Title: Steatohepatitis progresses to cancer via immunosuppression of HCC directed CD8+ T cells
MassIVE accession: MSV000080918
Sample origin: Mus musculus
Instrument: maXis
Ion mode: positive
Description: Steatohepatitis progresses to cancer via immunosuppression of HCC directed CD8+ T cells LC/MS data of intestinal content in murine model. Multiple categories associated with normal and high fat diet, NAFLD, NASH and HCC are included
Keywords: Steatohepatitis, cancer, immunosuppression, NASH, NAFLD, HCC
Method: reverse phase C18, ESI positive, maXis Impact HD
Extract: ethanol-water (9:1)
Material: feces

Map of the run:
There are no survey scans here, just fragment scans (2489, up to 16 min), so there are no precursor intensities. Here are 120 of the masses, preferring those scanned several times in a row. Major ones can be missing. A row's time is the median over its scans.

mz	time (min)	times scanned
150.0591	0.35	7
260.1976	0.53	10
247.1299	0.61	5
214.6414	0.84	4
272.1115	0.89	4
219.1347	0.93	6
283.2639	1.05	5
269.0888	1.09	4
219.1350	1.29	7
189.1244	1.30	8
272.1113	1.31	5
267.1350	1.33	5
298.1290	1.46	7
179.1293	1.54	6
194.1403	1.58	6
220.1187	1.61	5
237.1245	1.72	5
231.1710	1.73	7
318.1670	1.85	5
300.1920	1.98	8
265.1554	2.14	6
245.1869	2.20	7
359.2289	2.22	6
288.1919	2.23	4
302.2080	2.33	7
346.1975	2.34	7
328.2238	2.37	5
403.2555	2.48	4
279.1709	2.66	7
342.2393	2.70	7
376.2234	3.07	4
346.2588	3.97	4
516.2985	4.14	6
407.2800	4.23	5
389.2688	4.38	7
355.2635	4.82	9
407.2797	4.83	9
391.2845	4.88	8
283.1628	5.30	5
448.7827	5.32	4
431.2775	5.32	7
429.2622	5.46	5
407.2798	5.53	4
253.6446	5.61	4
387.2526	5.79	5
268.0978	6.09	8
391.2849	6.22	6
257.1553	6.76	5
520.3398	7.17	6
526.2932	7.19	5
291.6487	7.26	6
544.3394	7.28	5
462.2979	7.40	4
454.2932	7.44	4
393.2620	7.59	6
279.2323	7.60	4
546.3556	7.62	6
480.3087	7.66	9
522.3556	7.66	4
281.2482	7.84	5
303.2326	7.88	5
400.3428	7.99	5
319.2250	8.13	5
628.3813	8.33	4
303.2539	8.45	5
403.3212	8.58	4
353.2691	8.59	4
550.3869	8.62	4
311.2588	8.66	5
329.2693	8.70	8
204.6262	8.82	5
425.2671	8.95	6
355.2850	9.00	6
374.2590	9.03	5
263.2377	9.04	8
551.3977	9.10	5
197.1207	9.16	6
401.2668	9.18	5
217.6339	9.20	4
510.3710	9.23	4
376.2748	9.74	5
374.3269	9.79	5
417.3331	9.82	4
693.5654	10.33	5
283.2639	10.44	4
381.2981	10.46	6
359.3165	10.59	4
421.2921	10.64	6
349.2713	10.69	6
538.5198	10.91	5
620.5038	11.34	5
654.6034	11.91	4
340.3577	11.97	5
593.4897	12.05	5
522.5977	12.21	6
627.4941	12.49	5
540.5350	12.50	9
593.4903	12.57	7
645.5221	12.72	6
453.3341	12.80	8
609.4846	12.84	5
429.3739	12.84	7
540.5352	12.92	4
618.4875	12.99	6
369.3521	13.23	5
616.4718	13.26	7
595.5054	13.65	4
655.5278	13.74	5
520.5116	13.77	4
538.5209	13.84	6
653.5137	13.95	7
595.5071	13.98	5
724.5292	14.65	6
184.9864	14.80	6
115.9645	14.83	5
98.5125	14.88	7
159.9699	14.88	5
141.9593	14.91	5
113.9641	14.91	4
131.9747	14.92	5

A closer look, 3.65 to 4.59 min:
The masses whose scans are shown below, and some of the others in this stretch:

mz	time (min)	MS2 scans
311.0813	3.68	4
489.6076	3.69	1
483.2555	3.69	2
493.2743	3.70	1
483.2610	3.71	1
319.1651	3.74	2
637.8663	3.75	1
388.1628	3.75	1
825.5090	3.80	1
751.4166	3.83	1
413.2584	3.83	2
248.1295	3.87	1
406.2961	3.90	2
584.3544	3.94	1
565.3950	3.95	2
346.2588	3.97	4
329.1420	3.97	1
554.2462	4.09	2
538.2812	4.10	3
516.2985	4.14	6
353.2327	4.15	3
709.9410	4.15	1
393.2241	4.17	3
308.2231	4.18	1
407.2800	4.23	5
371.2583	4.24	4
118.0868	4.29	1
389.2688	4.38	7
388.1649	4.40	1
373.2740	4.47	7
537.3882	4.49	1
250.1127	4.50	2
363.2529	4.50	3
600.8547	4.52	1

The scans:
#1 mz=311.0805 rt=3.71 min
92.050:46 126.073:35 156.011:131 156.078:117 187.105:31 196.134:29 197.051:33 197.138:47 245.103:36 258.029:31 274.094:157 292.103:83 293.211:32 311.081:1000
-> Best ion formula, uncertain: C12H15N4O4S+.

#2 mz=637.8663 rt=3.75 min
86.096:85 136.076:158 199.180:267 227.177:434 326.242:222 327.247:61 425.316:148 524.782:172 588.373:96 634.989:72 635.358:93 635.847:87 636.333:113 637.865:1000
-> Low-mass fragments fit 86.096 C5H12N+. No formula scored well. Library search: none.

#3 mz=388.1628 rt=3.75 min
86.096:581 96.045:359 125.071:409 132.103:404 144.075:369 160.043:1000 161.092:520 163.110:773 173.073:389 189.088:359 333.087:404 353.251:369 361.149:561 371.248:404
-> Low-mass fragments fit 161.092 C6H13N2O3+, 132.103 C6H14NO2+, 96.045 C5H6NO+, 86.096 C5H12N+. No formula scored well. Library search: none.

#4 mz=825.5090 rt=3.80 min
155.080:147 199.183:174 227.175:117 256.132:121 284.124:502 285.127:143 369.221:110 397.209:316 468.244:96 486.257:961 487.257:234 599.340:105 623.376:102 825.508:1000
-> Best ion formula, uncertain: C39H69N8O11+.
Annotated peaks: 825.508 C39H69N8O11+ (precursor) | 199.183 C11H23N2O+

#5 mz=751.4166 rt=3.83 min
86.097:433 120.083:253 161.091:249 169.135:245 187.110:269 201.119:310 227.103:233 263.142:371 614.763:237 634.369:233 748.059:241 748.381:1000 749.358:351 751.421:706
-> Low-mass fragments fit 86.097 C5H12N+. No formula scored well. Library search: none.

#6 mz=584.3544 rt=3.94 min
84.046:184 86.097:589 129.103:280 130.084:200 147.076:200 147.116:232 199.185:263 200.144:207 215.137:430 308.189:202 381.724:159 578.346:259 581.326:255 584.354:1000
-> Low-mass fragments fit 147.076 C5H11N2O3+, 129.103 C6H13N2O+, 86.097 C5H12N+, 84.046 C4H6NO+. No formula scored well. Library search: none.

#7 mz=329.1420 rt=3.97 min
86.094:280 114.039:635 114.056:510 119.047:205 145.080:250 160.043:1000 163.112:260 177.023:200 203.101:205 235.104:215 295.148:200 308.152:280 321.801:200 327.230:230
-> Low-mass fragments fit 114.056 C5H8NO2+. No formula scored well. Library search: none.

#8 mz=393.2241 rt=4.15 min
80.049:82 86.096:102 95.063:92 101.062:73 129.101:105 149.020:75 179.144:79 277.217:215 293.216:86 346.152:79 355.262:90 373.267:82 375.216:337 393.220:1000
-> Neutral losses: H2O to 375.216. Low-mass fragments fit 86.096 C5H12N+. No formula scored well. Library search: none.

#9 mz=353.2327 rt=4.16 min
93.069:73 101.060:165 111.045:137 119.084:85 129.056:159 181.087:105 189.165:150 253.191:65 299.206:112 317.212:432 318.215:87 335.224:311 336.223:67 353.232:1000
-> C20H33O5+; most likely C20H32O5 as [M+H]+. No structure assigned.
Chance of each structure: PGI2, CCCCCC(O)C=CC1C(O)CC2OC(=CCCCC(=O)O)CC21 as [M+H]+ (0.17) | 6-keto-PGF1a, CCCCCC(O)C=CC1C(O)CC(O)C1CC(=O)CCCCC(=O)O as [M+H-H2O]+ (0.10) | other (0.73)
Annotated peaks: 353.232 C20H33O5+ (precursor) | 335.224 C20H31O4+ | 317.212 C20H29O3+ | 189.165 C14H21+ | 181.087 C10H13O3+ | 129.056 C6H9O3+ | 111.045 C6H7O2+ | 101.060 C5H9O2+

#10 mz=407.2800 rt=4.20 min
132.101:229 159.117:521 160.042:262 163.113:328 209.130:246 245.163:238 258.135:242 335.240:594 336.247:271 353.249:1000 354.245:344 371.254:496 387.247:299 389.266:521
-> The ion is C24H39O5+.

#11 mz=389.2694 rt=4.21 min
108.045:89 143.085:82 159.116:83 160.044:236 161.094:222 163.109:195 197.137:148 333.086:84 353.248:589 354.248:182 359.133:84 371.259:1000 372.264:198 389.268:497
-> C24H37O4+; most likely C24H36O4 as [M+H]+. No structure assigned. Likely class: Steroids and steroid derivatives.
Chance of each structure: 3,12-Diketocholanic acid, CC(CCC(=O)O)C1CCC2C3CCC4CC(=O)CCC4(C)C3CC(=O)C12C as [M+H]+ (0.10) | 3beta-Hydroxy-11-oxo-5beta-chol-8-en-24-oic Acid, CC(CCC(=O)O)C1CCC2C3=C(C(=O)CC21C)C1(C)CCC(O)CC1CC3 as [M+H]+ (0.04) | 3beta,7alpha,12alpha-Trihydroxychol-5-en-24-oic Acid, CC(CCC(=O)O)C1CCC2C3C(O)C=C4CC(O)CCC4(C)C3CC(O)C12C as [M+H-H2O]+ (0.04) | other (0.82)
Annotated peaks: 389.268 C24H37O4+ (precursor) | 371.259 C24H35O3+ | 353.248 C24H33O2+ | 159.116 C12H15+ | 143.085 C11H11+

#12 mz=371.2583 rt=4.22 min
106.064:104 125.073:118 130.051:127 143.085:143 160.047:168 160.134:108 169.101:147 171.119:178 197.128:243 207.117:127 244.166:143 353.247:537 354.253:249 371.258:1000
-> Neutral losses: H2O to 353.247. Low-mass fragments fit 160.134 C8H18NO2+. No formula scored well. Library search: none.

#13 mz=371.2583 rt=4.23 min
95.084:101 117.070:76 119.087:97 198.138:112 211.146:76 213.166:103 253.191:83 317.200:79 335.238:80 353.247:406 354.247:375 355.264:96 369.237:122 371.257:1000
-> The ion is C24H35O3+.

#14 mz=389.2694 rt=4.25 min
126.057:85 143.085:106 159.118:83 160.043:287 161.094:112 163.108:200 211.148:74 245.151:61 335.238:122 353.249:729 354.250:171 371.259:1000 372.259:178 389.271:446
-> C24H37O4+; most likely C24H36O4 as [M+H]+. No structure assigned. Likely class: Steroids and steroid derivatives.
Chance of each structure for C24H36O4 [M+H]+: 3,12-Diketocholanic acid, CC(CCC(=O)O)C1CCC2C3CCC4CC(=O)CCC4(C)C3CC(=O)C12C (0.25) | 3beta-Hydroxy-11-oxo-5beta-chol-8-en-24-oic Acid, CC(CCC(=O)O)C1CCC2C3=C(C(=O)CC21C)C1(C)CCC(O)CC1CC3 (0.09) | 3alpha-Hydroxy-15-oxo-5beta-chol-8-en-24-oic Acid, CC(CCC(=O)O)C1CC(=O)C2C3=C(CCC21C)C1(C)CCC(O)CC1CC3 (0.07) | 3beta-Hydroxy-7-oxochol-5-en-24-oic Acid, CC(CCC(=O)O)C1CCC2C3C(=O)C=C4CC(O)CCC4(C)C3CCC12C (0.06) | other (0.53)
Annotated peaks: 389.271 C24H37O4+ (precursor) | 371.259 C24H35O3+ | 353.249 C24H33O2+ | 335.238 C24H31O+ | 211.148 C16H19+ | 159.118 C12H15+ | 143.085 C11H11+

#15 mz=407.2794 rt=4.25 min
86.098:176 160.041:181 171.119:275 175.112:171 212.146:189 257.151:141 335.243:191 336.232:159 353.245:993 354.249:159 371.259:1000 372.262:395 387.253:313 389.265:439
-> Neutral losses: 2 H2O to 371.259. No formula scored well. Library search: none.

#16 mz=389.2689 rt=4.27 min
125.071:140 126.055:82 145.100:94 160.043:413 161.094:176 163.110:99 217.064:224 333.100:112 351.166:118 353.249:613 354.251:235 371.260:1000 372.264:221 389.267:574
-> C24H37O4+; most likely C24H36O4 as [M+H]+. No structure assigned.

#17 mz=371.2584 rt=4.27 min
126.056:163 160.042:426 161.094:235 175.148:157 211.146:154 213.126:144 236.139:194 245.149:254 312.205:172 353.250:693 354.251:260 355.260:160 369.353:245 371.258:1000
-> Neutral losses: H2O to 353.250. Low-mass fragments fit 126.056 C6H8NO2+. No formula scored well. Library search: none.

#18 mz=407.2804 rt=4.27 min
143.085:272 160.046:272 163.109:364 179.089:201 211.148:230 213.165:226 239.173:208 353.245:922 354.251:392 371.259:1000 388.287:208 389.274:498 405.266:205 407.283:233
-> The ion is C24H39O5+.

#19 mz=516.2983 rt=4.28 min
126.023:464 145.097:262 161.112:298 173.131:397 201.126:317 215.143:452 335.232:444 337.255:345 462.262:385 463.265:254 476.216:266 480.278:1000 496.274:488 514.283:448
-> Best ion formula, uncertain: C26H46NO7S+.

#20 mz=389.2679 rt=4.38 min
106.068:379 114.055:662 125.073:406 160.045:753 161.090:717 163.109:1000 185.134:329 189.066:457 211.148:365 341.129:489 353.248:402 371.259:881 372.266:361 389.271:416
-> The ion is C24H37O4+. A better scan would help confirm this. Some main peaks are unassigned, so the spectrum may be mixed.

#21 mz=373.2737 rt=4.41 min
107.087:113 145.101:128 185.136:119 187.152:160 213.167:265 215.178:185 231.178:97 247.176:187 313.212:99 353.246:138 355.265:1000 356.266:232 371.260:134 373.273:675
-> The ion is C24H37O3+.

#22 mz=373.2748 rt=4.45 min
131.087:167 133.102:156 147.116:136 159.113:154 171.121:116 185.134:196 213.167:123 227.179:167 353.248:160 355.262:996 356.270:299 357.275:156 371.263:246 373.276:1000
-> Best ion formula, uncertain: C24H37O3+. Likely class: Steroids and steroid derivatives.
Annotated peaks: 373.276 C24H37O3+ (precursor) | 355.262 C24H35O2+ | 227.179 C17H23+ | 185.134 C14H17+ | 147.116 C11H15+ | 133.102 C10H13+ | 131.087 C10H11+

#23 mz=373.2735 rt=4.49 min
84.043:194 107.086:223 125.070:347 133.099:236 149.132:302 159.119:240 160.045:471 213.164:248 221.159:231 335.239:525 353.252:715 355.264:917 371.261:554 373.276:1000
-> The ion is C24H37O3+. Some main peaks are unassigned, so the spectrum may be mixed.

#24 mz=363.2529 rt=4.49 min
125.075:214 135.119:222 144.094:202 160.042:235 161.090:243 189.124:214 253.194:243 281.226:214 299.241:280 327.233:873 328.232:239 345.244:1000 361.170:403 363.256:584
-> C22H35O4+; most likely C22H34O4 as [M+H]+. No structure assigned. Some main peaks are unassigned, so the spectrum may be mixed.

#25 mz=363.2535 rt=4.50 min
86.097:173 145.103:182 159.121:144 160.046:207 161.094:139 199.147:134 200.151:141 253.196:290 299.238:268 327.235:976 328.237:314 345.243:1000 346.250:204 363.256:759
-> Neutral losses: H2O to 345.243, CH2O2 + H2O to 299.238. Low-mass fragments fit 145.103 C11H13+, 86.097 C5H12N+. No formula scored well. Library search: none.

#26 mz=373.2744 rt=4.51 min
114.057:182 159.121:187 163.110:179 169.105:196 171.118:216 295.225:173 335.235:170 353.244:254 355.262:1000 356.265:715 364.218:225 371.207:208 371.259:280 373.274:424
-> The ion is C24H37O3+. Some main peaks are unassigned, so the spectrum may be mixed.

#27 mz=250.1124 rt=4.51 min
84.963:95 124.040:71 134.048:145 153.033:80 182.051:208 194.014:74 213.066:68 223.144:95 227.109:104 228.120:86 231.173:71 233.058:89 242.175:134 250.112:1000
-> Best ion formula, uncertain: C11H16N5S+. A better scan would help confirm this.

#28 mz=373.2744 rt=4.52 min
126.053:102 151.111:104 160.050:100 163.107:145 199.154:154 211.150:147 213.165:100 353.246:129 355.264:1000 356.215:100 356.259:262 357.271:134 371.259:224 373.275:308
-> C24H37O3+; most likely C24H36O3 as [M+H]+. No structure assigned.
Annotated peaks: 373.275 C24H37O3+ (precursor) | 355.264 C24H35O2+ | 213.165 C16H21+ | 211.150 C16H19+ | 151.111 C10H15O+

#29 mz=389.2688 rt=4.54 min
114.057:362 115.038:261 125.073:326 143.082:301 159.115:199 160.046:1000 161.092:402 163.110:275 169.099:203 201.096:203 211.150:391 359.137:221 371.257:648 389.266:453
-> The ion is C24H37O4+. A better scan would help confirm this. Some main peaks are unassigned, so the spectrum may be mixed.

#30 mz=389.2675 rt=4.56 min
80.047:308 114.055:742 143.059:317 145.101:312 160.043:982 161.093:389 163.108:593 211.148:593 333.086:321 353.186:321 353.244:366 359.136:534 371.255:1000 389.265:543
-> Low-mass fragments fit 145.101 C11H13+, 114.055 C5H8NO2+. No formula scored well. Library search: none.

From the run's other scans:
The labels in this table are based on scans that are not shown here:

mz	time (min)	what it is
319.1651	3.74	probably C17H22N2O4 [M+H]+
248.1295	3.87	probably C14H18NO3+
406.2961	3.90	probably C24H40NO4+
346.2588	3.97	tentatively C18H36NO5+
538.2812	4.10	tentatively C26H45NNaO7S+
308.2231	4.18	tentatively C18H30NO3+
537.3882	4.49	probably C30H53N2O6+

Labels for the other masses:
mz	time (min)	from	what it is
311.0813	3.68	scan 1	tentatively C12H15N4O4S+
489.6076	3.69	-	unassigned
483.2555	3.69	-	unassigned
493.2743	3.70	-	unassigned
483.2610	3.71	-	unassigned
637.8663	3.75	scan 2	unassigned
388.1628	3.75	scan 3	unassigned
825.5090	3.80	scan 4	tentatively C39H69N8O11+
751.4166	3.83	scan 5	unassigned
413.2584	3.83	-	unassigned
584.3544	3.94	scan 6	unassigned
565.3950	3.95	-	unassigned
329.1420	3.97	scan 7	unassigned
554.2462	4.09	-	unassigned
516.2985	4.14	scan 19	tentatively C26H46NO7S+
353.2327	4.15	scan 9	probably C20H32O5 [M+H]+
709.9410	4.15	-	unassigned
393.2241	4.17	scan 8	unassigned
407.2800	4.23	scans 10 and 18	probably C24H39O5+
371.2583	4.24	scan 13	probably C24H35O3+
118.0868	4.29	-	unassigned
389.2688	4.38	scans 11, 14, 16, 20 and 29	probably C24H36O4 [M+H]+
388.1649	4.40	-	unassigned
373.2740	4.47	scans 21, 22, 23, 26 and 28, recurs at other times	probably C24H36O3 [M+H]+ (perhaps background, or a peak's tail)
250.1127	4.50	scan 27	tentatively C11H16N5S+
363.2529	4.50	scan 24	probably C22H34O4 [M+H]+ (the spectrum may be mixed)
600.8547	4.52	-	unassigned